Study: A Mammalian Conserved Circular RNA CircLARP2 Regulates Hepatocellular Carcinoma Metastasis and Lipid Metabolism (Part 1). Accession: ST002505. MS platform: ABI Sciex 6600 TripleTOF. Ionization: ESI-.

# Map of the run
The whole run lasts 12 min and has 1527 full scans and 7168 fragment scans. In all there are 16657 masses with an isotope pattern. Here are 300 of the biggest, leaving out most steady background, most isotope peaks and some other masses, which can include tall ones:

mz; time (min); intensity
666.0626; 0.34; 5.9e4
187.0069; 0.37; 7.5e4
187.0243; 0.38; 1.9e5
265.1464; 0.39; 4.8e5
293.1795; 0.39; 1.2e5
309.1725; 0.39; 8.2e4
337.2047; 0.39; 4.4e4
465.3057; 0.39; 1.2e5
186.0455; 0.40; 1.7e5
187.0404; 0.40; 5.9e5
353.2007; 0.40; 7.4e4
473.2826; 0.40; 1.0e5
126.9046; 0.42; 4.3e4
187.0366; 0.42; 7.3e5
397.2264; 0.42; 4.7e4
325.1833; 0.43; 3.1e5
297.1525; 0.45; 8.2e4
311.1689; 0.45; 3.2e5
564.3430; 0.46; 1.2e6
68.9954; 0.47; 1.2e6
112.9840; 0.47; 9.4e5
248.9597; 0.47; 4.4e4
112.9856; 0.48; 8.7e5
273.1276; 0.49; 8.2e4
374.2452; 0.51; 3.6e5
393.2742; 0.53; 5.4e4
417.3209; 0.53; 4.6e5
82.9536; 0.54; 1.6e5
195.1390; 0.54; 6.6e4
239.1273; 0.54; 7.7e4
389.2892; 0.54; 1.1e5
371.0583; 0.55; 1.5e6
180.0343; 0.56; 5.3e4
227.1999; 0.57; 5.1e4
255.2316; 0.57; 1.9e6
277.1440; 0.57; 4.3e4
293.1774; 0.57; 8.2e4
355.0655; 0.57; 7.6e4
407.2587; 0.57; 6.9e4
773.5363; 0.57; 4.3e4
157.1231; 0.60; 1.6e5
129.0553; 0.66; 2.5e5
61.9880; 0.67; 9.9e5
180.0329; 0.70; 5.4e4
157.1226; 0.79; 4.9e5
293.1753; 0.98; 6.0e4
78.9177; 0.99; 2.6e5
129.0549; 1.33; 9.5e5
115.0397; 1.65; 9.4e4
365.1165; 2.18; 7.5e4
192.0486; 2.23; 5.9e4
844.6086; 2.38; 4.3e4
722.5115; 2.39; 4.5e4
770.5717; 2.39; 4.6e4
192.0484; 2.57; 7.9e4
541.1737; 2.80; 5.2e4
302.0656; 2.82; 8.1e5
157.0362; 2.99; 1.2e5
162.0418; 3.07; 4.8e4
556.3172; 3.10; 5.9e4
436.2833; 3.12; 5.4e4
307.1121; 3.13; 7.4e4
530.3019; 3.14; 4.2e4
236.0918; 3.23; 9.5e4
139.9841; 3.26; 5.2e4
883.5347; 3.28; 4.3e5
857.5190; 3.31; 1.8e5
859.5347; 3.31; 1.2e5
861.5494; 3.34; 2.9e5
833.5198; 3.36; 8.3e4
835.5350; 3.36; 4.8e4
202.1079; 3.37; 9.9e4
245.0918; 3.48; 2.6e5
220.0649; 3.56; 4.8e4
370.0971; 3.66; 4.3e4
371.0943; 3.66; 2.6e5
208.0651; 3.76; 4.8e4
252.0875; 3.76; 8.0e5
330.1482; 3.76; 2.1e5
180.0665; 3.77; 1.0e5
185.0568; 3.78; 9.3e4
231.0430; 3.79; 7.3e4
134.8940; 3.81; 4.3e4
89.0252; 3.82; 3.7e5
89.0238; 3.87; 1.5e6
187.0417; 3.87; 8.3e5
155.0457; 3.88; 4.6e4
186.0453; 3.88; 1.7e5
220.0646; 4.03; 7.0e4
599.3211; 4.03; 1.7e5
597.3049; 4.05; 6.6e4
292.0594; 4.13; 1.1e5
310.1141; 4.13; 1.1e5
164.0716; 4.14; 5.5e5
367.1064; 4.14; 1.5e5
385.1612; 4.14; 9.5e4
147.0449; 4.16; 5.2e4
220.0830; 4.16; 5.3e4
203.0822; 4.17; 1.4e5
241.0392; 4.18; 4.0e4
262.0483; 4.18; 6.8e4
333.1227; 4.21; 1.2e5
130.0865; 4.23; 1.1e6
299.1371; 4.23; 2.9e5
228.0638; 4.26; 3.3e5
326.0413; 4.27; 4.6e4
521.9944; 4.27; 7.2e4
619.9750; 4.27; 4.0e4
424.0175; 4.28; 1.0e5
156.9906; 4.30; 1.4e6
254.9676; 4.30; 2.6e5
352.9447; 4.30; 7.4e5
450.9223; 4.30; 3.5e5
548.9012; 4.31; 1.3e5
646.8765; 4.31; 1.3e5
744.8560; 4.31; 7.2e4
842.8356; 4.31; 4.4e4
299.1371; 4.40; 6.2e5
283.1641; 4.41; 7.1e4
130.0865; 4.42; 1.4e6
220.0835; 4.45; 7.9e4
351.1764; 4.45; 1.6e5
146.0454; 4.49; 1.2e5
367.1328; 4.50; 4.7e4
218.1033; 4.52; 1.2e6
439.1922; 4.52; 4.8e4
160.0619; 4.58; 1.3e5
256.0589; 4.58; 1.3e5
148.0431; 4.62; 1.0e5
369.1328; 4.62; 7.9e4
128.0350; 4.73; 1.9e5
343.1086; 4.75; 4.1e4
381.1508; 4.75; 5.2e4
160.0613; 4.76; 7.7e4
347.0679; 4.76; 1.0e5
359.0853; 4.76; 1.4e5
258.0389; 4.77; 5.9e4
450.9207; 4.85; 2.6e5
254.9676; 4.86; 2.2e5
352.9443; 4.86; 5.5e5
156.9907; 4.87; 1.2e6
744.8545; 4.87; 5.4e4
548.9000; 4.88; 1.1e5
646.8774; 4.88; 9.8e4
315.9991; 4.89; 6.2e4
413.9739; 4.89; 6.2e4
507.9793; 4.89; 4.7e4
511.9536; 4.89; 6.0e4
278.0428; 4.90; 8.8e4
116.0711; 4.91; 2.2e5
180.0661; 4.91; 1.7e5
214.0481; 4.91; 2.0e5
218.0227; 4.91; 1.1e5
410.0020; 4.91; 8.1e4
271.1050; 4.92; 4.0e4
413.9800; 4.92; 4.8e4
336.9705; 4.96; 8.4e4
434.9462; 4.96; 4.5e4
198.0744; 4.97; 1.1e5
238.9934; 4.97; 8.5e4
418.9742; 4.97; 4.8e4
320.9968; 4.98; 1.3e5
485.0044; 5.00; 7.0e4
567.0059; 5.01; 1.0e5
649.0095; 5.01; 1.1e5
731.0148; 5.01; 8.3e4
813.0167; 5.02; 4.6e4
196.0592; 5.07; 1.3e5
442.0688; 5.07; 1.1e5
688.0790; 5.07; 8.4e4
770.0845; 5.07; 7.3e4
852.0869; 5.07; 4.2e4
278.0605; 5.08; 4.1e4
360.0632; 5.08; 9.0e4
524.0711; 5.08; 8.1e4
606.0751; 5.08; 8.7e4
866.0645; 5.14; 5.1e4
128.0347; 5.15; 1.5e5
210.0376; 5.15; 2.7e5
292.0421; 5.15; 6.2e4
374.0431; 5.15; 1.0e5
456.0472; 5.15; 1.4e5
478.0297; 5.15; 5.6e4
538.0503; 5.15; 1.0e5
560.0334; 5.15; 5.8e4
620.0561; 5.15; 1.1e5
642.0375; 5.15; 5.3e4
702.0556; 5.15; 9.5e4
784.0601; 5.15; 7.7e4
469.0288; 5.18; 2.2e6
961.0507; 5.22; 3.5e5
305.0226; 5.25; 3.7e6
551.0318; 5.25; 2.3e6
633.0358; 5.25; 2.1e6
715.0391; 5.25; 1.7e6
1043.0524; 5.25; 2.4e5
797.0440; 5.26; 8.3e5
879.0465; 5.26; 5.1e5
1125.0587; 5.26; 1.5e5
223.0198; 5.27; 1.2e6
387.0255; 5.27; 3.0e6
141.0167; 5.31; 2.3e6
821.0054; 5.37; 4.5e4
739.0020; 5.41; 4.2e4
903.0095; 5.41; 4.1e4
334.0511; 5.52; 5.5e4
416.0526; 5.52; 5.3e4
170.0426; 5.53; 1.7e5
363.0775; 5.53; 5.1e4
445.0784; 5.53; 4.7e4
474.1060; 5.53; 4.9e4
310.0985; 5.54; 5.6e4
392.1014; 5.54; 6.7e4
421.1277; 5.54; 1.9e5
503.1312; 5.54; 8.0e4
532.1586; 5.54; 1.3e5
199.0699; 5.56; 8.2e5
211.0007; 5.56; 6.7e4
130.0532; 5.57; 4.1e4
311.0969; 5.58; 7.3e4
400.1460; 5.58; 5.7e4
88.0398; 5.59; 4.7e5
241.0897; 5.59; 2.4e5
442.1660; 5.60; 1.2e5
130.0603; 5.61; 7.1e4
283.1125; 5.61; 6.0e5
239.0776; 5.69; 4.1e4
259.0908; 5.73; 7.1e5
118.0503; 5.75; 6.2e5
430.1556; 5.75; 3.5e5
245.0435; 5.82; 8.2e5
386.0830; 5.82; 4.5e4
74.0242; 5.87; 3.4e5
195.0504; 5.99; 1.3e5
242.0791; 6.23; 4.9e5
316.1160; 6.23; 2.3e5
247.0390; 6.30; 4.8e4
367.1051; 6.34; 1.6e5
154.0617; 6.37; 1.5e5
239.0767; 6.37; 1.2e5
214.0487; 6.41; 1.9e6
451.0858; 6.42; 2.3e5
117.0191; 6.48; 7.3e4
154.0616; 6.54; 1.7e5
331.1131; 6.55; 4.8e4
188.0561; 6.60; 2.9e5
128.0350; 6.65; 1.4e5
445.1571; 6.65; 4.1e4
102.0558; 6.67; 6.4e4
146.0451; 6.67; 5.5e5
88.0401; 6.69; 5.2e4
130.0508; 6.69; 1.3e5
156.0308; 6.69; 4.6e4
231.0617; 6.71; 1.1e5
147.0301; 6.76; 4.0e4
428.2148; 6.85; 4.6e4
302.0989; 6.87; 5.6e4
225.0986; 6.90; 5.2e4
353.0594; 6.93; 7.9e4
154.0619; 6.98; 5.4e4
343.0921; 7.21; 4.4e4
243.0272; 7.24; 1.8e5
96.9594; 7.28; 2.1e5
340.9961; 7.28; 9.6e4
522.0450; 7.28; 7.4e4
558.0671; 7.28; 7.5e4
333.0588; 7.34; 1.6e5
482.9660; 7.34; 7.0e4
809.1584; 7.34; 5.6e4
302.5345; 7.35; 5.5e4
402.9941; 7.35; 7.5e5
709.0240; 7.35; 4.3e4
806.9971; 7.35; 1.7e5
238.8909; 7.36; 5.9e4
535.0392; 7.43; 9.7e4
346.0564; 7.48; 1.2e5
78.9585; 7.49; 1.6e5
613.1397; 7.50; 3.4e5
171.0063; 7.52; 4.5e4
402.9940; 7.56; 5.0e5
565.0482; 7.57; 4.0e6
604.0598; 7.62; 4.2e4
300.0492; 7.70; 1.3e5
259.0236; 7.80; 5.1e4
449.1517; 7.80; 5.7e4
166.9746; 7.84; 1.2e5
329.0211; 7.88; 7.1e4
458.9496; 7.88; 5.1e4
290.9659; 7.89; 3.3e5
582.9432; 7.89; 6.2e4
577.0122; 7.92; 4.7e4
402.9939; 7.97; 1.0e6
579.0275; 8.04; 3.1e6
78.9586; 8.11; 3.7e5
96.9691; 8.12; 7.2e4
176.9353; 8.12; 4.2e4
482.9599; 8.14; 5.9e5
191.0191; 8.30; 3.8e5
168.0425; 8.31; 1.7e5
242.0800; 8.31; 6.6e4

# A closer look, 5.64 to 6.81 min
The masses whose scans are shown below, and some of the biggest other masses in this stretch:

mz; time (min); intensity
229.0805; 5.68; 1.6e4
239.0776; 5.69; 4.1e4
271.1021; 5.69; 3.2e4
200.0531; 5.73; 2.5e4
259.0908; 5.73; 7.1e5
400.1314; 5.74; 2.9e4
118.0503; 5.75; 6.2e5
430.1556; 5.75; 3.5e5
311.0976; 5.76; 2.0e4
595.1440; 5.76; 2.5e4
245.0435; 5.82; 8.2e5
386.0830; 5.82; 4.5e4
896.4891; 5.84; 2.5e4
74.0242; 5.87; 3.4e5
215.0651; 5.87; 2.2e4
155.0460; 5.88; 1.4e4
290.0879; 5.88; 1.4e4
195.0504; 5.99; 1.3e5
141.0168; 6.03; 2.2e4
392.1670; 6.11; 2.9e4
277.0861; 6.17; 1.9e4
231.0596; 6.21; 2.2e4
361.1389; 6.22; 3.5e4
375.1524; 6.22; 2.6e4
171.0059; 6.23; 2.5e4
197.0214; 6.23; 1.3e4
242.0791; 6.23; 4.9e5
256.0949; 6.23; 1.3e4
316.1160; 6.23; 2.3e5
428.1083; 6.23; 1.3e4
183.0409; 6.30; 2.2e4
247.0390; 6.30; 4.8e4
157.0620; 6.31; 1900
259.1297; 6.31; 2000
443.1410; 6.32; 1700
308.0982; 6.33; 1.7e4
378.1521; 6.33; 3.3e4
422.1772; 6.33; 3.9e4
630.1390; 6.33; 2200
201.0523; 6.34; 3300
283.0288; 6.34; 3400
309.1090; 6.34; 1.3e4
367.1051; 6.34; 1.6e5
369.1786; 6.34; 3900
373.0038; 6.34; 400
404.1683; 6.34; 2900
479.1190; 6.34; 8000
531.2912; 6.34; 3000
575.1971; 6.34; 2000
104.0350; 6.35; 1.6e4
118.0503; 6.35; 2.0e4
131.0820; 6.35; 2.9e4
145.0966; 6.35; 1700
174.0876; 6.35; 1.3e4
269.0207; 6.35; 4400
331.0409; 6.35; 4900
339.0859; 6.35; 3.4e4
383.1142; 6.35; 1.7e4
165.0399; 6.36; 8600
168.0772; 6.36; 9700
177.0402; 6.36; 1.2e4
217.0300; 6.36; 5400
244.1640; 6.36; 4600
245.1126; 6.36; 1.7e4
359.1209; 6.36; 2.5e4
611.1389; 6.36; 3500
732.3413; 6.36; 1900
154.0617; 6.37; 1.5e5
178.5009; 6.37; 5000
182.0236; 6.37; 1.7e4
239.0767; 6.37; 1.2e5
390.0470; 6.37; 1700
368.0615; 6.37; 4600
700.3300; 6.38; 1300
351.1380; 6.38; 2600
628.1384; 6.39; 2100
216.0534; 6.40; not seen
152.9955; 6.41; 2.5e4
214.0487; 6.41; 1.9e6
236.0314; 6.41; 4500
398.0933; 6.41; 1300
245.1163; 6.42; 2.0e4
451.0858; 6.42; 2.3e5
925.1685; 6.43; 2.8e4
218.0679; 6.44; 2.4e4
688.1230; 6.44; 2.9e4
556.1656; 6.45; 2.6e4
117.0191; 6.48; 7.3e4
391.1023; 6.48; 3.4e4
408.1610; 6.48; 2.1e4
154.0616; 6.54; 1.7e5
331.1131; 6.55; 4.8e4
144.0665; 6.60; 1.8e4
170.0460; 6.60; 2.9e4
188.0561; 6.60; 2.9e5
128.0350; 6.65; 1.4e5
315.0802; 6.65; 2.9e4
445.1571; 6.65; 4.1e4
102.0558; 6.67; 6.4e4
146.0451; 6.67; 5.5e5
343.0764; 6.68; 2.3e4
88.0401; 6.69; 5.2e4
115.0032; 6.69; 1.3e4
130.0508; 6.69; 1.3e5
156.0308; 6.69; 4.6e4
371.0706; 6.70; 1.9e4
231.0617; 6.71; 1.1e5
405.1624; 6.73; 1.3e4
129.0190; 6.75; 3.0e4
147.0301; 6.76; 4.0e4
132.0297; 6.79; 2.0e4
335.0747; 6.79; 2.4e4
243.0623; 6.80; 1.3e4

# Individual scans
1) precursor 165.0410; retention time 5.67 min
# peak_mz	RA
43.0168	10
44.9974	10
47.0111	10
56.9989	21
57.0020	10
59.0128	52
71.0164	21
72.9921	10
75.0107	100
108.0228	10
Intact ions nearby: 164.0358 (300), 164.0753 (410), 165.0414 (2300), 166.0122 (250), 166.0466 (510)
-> Low-mass fragments fit 72.9921 C2HO3-, 59.0128 C2H3O2-, 56.9989 C2HO2-.

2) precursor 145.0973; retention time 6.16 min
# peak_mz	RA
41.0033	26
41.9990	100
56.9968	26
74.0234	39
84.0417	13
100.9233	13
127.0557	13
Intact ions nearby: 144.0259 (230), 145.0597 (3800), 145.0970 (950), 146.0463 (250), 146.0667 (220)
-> Candidate ion formulas, none certain: C6H13N2O2- 0.68. If right, neutral C6H14N2O2, [M-H]-. If C6H13N2O2-: assigned product ions: 74.0234 C2H4NO2-, 56.9968 C2HO2-, 41.9990 CNO-, 41.0033 C2HO-. The spectrum may be mixed.

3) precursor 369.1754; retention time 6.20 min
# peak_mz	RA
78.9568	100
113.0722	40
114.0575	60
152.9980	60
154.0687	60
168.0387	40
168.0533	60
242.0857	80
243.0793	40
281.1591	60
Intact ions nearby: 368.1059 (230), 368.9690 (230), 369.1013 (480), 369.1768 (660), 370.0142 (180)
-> Low-mass fragments fit 113.0722 C5H9N2O-. The spectrum may be mixed.

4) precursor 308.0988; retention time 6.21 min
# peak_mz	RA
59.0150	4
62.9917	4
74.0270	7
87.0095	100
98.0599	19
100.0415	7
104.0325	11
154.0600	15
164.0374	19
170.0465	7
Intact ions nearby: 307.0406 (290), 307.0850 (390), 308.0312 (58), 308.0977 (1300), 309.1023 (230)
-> [M-H]- of C11H19NO9. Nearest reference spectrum N-acetylneuraminate, CC(O)=NC1C(O)CC(O)(C(=O)O)OC1C(O)C(O)CO; the fit is partial, so an isomer is as likely. Alternative with the same formula: Aceneuramic acid (CC(=O)NC(C(O)CC(=O)C(=O)O)C(O)C(O)C(O)CO). (Organic oxygen compounds / Organooxygen compounds).
Annotated peaks: 59.0150: C2H3O2- | 87.0095: C3H3O3- | 98.0599: C5H8NO- | 100.0415: C4H6NO2- | 170.0465: C7H8NO4- (loss of C4H10O5)

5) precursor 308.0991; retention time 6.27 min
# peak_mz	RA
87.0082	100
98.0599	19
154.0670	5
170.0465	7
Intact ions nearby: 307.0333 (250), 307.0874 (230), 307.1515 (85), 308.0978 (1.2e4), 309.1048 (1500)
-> Neutral formula C11H19NO9 ([M-H]-); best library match N-acetylneuraminate, SMILES CC(O)=NC1C(O)CC(O)(C(=O)O)OC1C(O)C(O)CO. Alternative with the same formula: Aceneuramic acid (CC(=O)NC(C(O)CC(=O)C(=O)O)C(O)C(O)C(O)CO). (Organic oxygen compounds / Organooxygen compounds).
Annotated peaks: 87.0082: C3H3O3- | 98.0599: C5H8NO- | 170.0465: C7H8NO4- (loss of C4H10O5)

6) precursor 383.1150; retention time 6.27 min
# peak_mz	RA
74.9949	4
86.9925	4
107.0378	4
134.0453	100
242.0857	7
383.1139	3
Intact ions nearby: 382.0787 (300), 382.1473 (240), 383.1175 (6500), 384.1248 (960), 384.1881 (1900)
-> S-adenosylhomocysteine, C14H20N6O5S, [M-H]-, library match (level 2). SMILES Nc1ncnc2c1ncn2C1OC(CSCCC(N)C(=O)O)C(O)C1O Isomers are not excluded. (5-deoxyribonucleosides).
Annotated peaks: 134.0453: C4H8NO4- | 383.1139: C14H19N6O5S- (precursor)

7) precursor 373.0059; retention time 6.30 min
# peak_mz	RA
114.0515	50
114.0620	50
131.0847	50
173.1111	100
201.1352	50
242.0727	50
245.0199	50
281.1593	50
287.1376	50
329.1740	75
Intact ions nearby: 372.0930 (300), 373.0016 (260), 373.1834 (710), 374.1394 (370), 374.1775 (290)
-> No confident match or formula.

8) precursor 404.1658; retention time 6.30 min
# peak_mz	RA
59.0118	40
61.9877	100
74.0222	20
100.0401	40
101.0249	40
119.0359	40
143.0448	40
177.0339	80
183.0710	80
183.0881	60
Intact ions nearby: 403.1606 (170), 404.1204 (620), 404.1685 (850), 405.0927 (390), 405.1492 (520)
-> Best ion formula, uncertain: C16H26N3O9-. Another ion of the same compound would help confirm this.
Annotated peaks: 100.0401: C4H6NO2- | 101.0249: C4H5O3- | 119.0359: C4H7O4- | 143.0448: C5H7N2O3- | 183.0881: C6H15O6-

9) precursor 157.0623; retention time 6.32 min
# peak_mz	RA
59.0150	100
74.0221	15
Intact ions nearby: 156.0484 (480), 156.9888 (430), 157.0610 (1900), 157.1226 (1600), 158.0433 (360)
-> C6H9N2O3-; most likely C6H10N2O3 as [M-H]-. No structure assigned. The spectrum may be mixed.
Annotated peaks: 59.0150: C2H3O2- (loss of C4H6N2O)

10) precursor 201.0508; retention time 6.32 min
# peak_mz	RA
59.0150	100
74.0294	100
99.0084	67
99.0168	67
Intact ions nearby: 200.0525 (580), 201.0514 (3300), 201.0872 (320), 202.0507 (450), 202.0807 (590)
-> Best ion formula, uncertain: C7H9N2O5-. Another ion of the same compound would help confirm this.
Annotated peaks: 59.0150: C2H3O2- (loss of C5H6N2O3) | 99.0084: C4H3O3- (loss of C3H6N2O2)

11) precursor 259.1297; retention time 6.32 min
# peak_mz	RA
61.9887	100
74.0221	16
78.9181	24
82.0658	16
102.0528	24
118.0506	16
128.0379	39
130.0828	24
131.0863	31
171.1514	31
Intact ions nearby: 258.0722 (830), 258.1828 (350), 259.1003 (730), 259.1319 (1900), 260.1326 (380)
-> Best ion formula, uncertain: C11H19N2O5-. This scan alone may not settle the call.
Annotated peaks: 82.0658: C5H8N- (loss of C6H11NO5) | 118.0506: C4H8NO3- (loss of C7H11NO2) | 131.0863: C10H11- | 171.1514: C9H19N2O- (loss of C2O4)

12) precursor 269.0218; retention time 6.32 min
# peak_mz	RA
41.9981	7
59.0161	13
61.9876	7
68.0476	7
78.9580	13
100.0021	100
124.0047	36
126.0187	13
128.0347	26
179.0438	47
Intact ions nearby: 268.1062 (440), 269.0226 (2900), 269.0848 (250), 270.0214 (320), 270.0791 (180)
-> C8H10N2NaO5S-; most likely C8H12N2O5S as [M+Na-2H]-. No structure assigned. Class: Carboxylic acids and derivatives. Another ion of the same compound would help confirm this.
Annotated peaks: 41.9981: CNO- | 68.0476: C2H7NNa- | 100.0021: CH3NNaO3- (loss of C7H7NO2S) | 126.0187: C5H4NO3- (loss of C3H6NNaO2S) | 128.0347: C5H6NO3- (loss of C3H4NNaO2S) | 179.0438: C6H8N2NaO3- (loss of C2H2O2S)

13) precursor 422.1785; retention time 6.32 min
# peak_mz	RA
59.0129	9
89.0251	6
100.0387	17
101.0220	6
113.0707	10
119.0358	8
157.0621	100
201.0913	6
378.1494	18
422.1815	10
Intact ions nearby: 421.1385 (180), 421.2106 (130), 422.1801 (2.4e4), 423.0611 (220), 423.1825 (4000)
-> C16H28N3O10-; most likely C16H29N3O10 as [M-H]-. No structure assigned. Class: Organooxygen compounds.
Possible structures for C16H29N3O10 [M-H]- (probability): CC(=O)NC1C(OC(C)C(N)C(=O)NC(C(=O)O)C(C)O)OC(CO)C(O)C1O (in silico), p=16% | CC(=O)NC1C(OC(C)C(NC(=O)C(N)C(C)O)C(=O)O)OC(CO)C(O)C1O (in silico), p=5% | not listed, p=79%
Annotated peaks: 59.0129: C2H3O2- | 89.0251: C3H5O3- | 113.0707: C5H9N2O- | 119.0358: C4H7O4- | 157.0621: C6H9N2O3- | 201.0913: C13H13O2- | 378.1494: C14H24N3O9- (loss of C2H4O) | 422.1815: C16H28N3O10- (precursor)

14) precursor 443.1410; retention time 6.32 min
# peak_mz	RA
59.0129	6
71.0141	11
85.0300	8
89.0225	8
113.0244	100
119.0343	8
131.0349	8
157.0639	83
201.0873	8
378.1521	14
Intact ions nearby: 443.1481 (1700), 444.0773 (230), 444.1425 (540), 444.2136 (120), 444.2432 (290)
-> Best ion formula, uncertain: C16H27O14-. This scan alone may not settle the call.
Possible structures for C16H28O14 [M-H]- (probability): OCC1OC(O)C(O)C(OC2OCC(O)C(OC3OCC(O)C(O)C3O)C2O)C1O, p=12% | OCC1OC(O)C(OC2OCC(O)C(O)C2O)C(O)C1OC1OCC(O)C(O)C1O, p=6% | not listed, p=82%
Annotated peaks: 59.0129: C2H3O2- | 71.0141: C3H3O2- | 85.0300: C4H5O2- | 113.0244: C5H5O3- | 119.0343: C4H7O4- | 131.0349: C5H7O4-

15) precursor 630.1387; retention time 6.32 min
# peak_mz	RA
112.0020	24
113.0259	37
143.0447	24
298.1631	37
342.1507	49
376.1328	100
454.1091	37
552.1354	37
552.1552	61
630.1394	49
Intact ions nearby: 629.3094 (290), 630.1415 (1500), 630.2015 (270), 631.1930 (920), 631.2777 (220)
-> Losses from the precursor: C6H8O6 to 454.1091. Low-mass fragments fit 143.0447 C5H7N2O3-.

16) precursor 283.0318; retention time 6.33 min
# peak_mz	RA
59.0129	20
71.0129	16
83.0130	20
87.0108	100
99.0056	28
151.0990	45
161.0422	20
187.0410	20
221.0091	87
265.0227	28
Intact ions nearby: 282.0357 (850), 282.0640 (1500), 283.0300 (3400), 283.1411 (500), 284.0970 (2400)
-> Low-mass fragments fit 71.0129 C3H3O2-, 59.0129 C2H3O2-.

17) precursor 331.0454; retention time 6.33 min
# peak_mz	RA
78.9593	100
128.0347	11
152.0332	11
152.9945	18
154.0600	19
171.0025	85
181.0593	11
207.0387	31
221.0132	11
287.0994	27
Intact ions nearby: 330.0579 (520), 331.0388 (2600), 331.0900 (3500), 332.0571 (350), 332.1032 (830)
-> [M-H]- of C10H13N4O7P; best candidate, uncertain: 2'-Deoxyinosine-5'-monophosphate, O=c1nc[nH]c2c1ncn2C1CC(O)C(COP(=O)(O)O)O1.

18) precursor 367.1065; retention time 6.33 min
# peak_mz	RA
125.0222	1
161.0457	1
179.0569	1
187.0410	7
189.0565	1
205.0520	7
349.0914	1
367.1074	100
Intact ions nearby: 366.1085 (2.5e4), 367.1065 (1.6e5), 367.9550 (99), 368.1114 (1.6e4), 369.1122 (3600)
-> Candidate ion formulas, none certain: C17H19O9- 0.16. Losses from the precursor: C6H10O5 to 205.0520, C6H12O6 to 187.0410.

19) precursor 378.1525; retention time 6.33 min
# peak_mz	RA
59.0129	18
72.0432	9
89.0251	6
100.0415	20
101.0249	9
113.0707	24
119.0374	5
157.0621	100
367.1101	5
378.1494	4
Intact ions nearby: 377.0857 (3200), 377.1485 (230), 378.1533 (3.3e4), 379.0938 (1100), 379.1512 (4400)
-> Comes out with scan 13, which has this ion among its fragments, so it may be a piece formed before the scan. From this scan alone: Best ion formula, uncertain: C14H24N3O9-.
Possible structures for C14H25N3O9 [M-H]- (probability): CC(=O)NC1C(OCC(N)C(=O)NC(C)C(=O)O)OC(CO)C(O)C1O (in silico), p=9% | CC(=O)NC1C(OCC(NC(=O)C(C)N)C(=O)O)OC(CO)C(O)C1O (in silico), p=4% | not listed, p=87%
Annotated peaks: 59.0129: C2H3O2- | 89.0251: C3H5O3- | 100.0415: C4H6NO2- | 101.0249: C4H5O3- | 113.0707: C5H9N2O- | 157.0621: C6H9N2O3- | 378.1494: C14H24N3O9- (precursor)

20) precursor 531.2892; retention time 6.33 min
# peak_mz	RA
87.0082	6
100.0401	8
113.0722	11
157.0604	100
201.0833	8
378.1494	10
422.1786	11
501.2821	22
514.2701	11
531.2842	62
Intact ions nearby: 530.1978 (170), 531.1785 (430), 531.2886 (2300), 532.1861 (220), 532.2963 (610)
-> Low-mass fragments fit 113.0722 C5H9N2O-, 100.0401 C4H6NO2-, 87.0082 C3H3O3-.

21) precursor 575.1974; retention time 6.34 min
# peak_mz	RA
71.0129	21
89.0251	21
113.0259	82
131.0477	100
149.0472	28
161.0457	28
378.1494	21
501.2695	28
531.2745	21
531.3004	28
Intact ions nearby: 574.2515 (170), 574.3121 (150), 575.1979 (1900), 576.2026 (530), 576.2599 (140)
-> Low-mass fragments fit 71.0129 C3H3O2-.

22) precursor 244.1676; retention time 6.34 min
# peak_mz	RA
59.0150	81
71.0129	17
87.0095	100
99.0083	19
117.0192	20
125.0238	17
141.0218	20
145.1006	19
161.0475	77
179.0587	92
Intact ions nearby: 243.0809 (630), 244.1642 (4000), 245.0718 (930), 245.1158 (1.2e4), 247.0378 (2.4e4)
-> Low-mass fragments fit 87.0095 C3H3O3-, 71.0129 C3H3O2-, 59.0150 C2H3O2-.

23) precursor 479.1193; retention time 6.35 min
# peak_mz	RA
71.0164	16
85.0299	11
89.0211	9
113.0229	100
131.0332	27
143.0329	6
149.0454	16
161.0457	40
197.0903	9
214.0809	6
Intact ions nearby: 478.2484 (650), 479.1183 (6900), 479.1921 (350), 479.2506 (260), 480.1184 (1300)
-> Best ion formula, uncertain: C16H28ClO14-. Another ion of the same compound would help confirm this.
Annotated peaks: 85.0299: C4H5O2- | 113.0229: C5H5O3- | 149.0454: C5H9O5- | 161.0457: C6H9O5-

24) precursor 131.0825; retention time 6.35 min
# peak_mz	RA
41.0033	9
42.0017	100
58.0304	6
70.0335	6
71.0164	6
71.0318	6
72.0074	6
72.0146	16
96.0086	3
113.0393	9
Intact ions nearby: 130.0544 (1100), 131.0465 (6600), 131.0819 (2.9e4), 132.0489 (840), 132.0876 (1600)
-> Ion formula C5H11N2O2-; adduct and structure open. This scan alone may not settle the call. Some main peaks are unassigned, so the spectrum may be mixed.

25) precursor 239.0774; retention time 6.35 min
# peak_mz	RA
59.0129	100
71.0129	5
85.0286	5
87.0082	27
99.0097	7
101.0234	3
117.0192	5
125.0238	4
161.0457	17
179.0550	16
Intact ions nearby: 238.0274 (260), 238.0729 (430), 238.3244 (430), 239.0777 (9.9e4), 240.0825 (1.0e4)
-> Likely myo-Inositol, OC1C(O)C(O)C(O)C(O)C1O or a close isomer (C6H12O6, [M+CH3COO]-). Class: Organooxygen compounds.
Annotated peaks: 59.0129: C2H3O2- (loss of C6H12O6) | 71.0129: C3H3O2- (loss of C5H12O6) | 85.0286: C4H5O2- (loss of C4H10O6) | 87.0082: C3H3O3- (loss of C5H12O5) | 99.0097: C4H3O3- | 117.0192: C4H5O4- (loss of C4H10O4) | 125.0238: C6H5O3- | 161.0457: C6H9O5- (loss of C2H6O3) | 179.0550: C6H11O6- (loss of C2H4O2)

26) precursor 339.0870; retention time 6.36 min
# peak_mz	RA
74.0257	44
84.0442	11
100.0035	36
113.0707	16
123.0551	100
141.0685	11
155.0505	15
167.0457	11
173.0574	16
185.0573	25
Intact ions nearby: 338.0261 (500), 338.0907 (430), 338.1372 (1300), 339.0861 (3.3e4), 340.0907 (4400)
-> Low-mass fragments fit 100.0035 C3H2NO3-, 74.0257 C2H4NO2-. Possible markers: 74.0257 (glycinate).

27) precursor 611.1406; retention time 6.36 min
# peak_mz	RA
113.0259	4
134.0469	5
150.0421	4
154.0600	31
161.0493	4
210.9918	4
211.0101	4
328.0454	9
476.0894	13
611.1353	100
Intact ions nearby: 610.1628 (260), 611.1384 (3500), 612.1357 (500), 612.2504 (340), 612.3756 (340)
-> C20H24N10O11P-; most likely C20H25N10O11P as [M-H]-. No structure assigned. This scan alone may not settle the call.
Possible structures for C20H25N10O11P [M-H]- (probability): Nc1nc2c(ncn2C2OC(CO)C(OP(=O)(O)OCC3OC(n4cnc5c(N)ncnc54)C(O)C3O)C2O)c(=O)[nH]1, p=17% | Nc1nc2c(ncn2C2OC(COP(=O)(O)OC3C(CO)OC(n4cnc5c(N)ncnc54)C3O)C(O)C2O)c(=O)[nH]1, p=13% | Nc1nc2c(ncn2C2OC(CO)C(O)C2OP(=O)(O)OCC2OC(n3cnc4c(N)ncnc43)C(O)C2O)c(=O)[nH]1, p=11% | Nc1nc2c(ncn2C2OC(COP(=O)(O)OCC3OC(n4cnc5c(N)ncnc54)C(O)C3O)C(O)C2O)c(=O)[nH]1, p=3% | not listed, p=56%
Annotated peaks: 150.0421: C5H4N5O- | 210.9918: C7H4N2O4P- | 611.1353: C20H24N10O11P- (precursor)

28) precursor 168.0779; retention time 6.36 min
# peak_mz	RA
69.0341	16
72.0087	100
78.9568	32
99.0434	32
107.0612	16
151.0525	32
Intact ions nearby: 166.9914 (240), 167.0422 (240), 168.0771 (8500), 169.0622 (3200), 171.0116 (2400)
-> [M-H]- of C7H11N3O2; best candidate, uncertain: 1-Methyl-L-histidine, Cn1cnc(CC(N)C(=O)O)c1.
Possible structures for C7H11N3O2 [M-H]- (probability): 1-Methyl-L-histidine, Cn1cnc(CC(N)C(=O)O)c1, p=51% | 3-methylhistidine, Cn1cncc1CC(N)C(=O)O, p=41% | not listed, p=8%
Annotated peaks: 69.0341: C4H5O- (loss of C3H5N3O) | 72.0087: C2H2NO2- (loss of C5H8N2) | 107.0612: C6H7N2- (loss of CH3NO2) | 151.0525: C7H7N2O2- (loss of NH3)

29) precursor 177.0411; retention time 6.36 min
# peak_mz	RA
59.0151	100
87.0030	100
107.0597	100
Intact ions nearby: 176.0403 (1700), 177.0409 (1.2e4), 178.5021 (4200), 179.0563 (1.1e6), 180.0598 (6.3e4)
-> Ion formula C6H9O6-; adduct and structure open. Another ion of the same compound would help confirm this. Some main peaks are unassigned, so the spectrum may be mixed.

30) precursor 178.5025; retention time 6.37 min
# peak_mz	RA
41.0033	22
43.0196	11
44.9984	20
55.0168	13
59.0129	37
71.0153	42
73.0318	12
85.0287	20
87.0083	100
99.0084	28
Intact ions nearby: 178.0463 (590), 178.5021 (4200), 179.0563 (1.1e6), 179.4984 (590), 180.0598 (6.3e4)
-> No confident match or formula. The spectrum may be mixed.

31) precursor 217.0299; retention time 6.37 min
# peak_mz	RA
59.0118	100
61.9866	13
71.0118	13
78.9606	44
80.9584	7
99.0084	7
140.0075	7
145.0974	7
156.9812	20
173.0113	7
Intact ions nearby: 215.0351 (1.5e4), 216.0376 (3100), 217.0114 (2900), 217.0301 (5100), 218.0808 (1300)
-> Low-mass fragments fit 99.0084 C4H3O3-.

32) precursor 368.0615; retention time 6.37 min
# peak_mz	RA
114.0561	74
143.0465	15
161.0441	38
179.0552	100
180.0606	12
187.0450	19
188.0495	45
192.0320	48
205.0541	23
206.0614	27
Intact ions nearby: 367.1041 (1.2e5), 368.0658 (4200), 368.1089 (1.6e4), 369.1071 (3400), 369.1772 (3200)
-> Low-mass fragments fit 114.0561 C5H8NO2-.

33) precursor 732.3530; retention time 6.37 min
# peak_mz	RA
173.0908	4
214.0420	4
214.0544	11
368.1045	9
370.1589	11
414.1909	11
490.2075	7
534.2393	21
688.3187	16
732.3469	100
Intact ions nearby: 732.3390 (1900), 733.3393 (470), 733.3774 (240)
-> No annotation.

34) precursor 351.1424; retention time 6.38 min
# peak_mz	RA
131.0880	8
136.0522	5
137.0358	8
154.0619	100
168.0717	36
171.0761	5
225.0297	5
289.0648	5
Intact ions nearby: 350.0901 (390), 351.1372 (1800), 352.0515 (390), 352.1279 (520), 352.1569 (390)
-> Best ion formula, uncertain: C14H19N6O5-. Class: Carboxylic acids and derivatives.
Possible structures (probability): His-his, NC(Cc1c[nH]cn1)C(=O)NC(Cc1c[nH]cn1)C(=O)O as [M+CH3COO]-, p=13% | CC=C(NC(=O)C(N)CC(N)=O)C(=O)NC(Cc1cnc[nH]1)C(=O)O as [M-H]- (in silico), p=5% | CC=C(N)C(=O)NC(CC(N)=O)C(=O)NC(Cc1cnc[nH]1)C(=O)O as [M-H]- (in silico), p=3% | not listed, p=79%
Annotated peaks: 136.0522: C6H6N3O- | 137.0358: C6H5N2O2- | 154.0619: C6H8N3O2- (loss of C8H11N3O3)

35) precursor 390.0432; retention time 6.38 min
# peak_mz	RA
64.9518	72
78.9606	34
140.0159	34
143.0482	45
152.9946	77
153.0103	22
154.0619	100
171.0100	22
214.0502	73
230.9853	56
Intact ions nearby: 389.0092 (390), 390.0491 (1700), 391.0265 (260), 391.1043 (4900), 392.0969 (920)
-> Candidate ion formulas, none certain: C13H16N3O7S2- 0.50. If right, neutral C13H17N3O7S2, [M-H]-. If C13H16N3O7S2-: fragment formulas: 154.0619 C6H8N3O2-, 64.9518 HS2-.

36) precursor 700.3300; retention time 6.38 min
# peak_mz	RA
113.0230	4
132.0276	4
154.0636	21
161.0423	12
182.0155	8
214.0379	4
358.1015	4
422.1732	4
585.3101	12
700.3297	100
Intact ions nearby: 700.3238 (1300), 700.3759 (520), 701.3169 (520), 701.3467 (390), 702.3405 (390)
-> Unassigned.

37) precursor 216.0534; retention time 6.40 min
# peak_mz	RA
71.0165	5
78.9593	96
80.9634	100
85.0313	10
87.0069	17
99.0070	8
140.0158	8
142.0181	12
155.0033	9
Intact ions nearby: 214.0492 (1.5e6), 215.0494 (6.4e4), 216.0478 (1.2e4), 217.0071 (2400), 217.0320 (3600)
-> Candidate ion formulas, none certain: C8H11ClN3O2- 0.08.

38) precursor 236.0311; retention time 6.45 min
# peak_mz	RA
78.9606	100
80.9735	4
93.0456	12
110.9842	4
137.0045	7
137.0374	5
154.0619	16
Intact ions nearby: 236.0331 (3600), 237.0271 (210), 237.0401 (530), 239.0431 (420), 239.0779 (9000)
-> Ion formula C5H12NNaO6P-; adduct and structure open. Another ion of the same compound would help confirm this. Some main peaks are unassigned, so the spectrum may be mixed.

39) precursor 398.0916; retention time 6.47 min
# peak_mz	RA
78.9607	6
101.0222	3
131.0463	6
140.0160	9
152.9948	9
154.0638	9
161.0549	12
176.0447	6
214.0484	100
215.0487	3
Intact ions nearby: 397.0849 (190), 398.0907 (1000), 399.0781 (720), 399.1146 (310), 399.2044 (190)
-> Best ion formula, uncertain: C11H19F3NO11-. Another ion of the same compound would help confirm this.
Annotated peaks: 214.0484: C10H7F3NO-

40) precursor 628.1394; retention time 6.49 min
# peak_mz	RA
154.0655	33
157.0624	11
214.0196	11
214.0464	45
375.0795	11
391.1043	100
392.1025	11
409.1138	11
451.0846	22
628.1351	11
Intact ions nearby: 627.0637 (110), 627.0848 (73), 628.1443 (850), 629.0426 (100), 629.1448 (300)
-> Candidate ion formulas, none certain: C33H27NO10P- 0.15.

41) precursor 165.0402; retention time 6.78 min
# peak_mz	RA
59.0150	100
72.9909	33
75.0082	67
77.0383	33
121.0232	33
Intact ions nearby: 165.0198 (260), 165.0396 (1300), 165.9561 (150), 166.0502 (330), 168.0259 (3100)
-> Best ion formula, uncertain: C5H9O6-.
Annotated peaks: 59.0150: C2H3O2- (loss of C3H6O4) | 75.0082: C2H3O3- (loss of C3H6O3)

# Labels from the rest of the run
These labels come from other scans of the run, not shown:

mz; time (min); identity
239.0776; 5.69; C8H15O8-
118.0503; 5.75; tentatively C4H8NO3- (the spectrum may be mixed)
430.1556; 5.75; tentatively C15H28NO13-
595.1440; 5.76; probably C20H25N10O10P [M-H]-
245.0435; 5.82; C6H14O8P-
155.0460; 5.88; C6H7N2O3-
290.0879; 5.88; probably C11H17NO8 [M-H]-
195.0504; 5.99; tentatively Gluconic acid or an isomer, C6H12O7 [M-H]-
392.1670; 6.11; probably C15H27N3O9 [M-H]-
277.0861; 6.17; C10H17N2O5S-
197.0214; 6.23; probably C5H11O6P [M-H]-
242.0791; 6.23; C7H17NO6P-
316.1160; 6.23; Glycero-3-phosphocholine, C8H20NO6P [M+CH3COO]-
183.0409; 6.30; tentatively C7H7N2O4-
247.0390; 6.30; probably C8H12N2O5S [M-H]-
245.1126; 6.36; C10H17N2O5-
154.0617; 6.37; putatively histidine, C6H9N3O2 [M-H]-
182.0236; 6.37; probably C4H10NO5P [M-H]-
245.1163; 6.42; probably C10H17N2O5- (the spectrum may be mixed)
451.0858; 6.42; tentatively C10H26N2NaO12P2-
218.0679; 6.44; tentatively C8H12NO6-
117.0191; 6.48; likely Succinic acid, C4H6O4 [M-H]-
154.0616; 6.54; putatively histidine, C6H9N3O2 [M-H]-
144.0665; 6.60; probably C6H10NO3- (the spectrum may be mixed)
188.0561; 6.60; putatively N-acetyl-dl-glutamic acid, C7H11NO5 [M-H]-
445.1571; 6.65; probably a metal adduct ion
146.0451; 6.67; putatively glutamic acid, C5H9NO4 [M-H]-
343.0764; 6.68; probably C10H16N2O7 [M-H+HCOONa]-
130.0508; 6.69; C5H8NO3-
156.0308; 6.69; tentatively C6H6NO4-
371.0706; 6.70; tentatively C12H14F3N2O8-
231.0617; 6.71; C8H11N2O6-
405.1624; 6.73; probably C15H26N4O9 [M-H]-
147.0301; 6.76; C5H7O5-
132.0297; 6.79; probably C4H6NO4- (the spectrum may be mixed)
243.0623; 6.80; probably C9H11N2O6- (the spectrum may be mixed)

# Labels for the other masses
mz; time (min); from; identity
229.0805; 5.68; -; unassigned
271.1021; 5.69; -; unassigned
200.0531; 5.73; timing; probably [M-H+CH3COONa]- of the molecule that gives 118.0503 (tentatively C4H9NO3)
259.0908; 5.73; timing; probably [2M+Na-2H]- of the molecule that gives 118.0503 (tentatively C4H9NO3)
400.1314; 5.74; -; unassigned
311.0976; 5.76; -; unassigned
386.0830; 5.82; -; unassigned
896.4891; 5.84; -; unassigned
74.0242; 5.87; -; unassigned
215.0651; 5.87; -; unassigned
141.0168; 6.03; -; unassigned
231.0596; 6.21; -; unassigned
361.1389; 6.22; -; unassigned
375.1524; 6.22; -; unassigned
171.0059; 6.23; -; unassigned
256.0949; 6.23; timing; probably [M-H]- of the molecule that gives 316.1160 (Glycero-3-phosphocholine)
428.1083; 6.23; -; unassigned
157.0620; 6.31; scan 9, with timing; C6H9N2O3-, probably an in-source fragment of the molecule that gives 422.1772 (C16H29N3O10)
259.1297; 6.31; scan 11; tentatively C11H19N2O5-
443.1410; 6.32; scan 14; tentatively C16H27O14-
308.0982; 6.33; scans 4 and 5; putatively N-acetylneuraminate or an isomer, C11H19NO9 [M-H]-
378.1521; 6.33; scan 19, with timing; C14H24N3O9-, probably an in-source fragment of the molecule that gives 422.1772 (C16H29N3O10)
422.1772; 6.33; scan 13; probably C16H29N3O10 [M-H]-
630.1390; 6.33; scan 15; unassigned
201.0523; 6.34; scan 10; tentatively C7H9N2O5-
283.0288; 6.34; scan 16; unassigned
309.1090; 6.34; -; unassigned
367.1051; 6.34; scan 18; unassigned
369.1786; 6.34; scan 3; unassigned
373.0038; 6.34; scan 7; unassigned
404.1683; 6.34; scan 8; tentatively C16H26N3O9-
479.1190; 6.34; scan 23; tentatively C16H28ClO14-
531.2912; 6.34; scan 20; unassigned
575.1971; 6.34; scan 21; unassigned
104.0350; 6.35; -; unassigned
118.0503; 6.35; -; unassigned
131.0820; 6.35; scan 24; probably C5H11N2O2- (the spectrum may be mixed)
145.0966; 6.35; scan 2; unassigned
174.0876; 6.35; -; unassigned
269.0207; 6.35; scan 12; probably C8H12N2O5S [M+Na-2H]-
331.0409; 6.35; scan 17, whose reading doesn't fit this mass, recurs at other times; unassigned (perhaps background, or a peak's tail)
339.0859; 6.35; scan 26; unassigned
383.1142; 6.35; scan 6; putatively S-adenosylhomocysteine, C14H20N6O5S [M-H]-
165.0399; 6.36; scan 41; tentatively C5H9O6-
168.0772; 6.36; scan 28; tentatively 1-Methyl-L-histidine, C7H11N3O2 [M-H]-
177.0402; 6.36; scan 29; probably C6H9O6- (the spectrum may be mixed)
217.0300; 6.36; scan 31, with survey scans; probably an isotope peak of 215.0356
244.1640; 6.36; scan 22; unassigned
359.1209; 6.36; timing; probably [2M-H]- of the molecule that gives 239.0767 (likely myo-Inositol or an isomer)
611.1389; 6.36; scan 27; probably C20H25N10O11P [M-H]-
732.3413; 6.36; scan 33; unassigned
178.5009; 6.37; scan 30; unassigned
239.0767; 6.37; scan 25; likely myo-Inositol or an isomer, C6H12O6 [M+CH3COO]-
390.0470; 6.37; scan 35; unassigned
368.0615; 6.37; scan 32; unassigned
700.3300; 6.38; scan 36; unassigned
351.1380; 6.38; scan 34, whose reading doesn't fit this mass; unassigned
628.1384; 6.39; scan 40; unassigned
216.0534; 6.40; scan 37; unassigned
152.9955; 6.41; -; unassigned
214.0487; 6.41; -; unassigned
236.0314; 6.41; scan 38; probably C5H12NNaO6P- (the spectrum may be mixed)
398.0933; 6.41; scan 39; tentatively C11H19F3NO11-
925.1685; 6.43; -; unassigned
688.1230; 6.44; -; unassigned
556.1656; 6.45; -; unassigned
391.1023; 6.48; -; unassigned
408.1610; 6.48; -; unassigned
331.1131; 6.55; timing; probably [2M+Na-2H]- of the molecule that gives 154.0616 (putatively histidine)
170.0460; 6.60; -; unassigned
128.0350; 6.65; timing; probably [M-H-H2O]- of the molecule that gives 146.0451 (putatively glutamic acid)
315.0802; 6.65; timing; probably [2M+Na-2H]- of the molecule that gives 146.0451 (putatively glutamic acid)
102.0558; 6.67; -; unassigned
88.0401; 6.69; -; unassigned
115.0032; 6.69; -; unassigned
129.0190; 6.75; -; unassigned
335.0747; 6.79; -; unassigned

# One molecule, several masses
- At 5.75 min, 3 masses probably come from one molecule, C4H9NO3: 118.0503 [M-H]-, 200.0531 [M-H+CH3COONa]- and 259.0908 [2M+Na-2H]-.
- At 6.23 min, 2 masses probably come from one molecule, Glycero-3-phosphocholine (C8H20NO6P): 316.1160 [M+CH3COO]- and 256.0949 [M-H]-.
- At 6.33 min, 3 masses probably come from one molecule, C16H29N3O10: 422.1772 [M-H]-, 157.0620 fragment and 378.1521 fragment.
- At 6.37 min, 2 masses probably come from one molecule, likely myo-Inositol or an isomer (C6H12O6): 239.0767 [M+CH3COO]- and 359.1209 [2M-H]-.
- At 6.54 min, 2 masses probably come from one molecule, putatively histidine (C6H9N3O2): 154.0616 [M-H]- and 331.1131 [2M+Na-2H]-.
- At 6.67 min, 3 masses probably come from one molecule, putatively glutamic acid (C5H9NO4): 146.0451 [M-H]-, 128.0350 [M-H-H2O]- and 315.0802 [2M+Na-2H]-.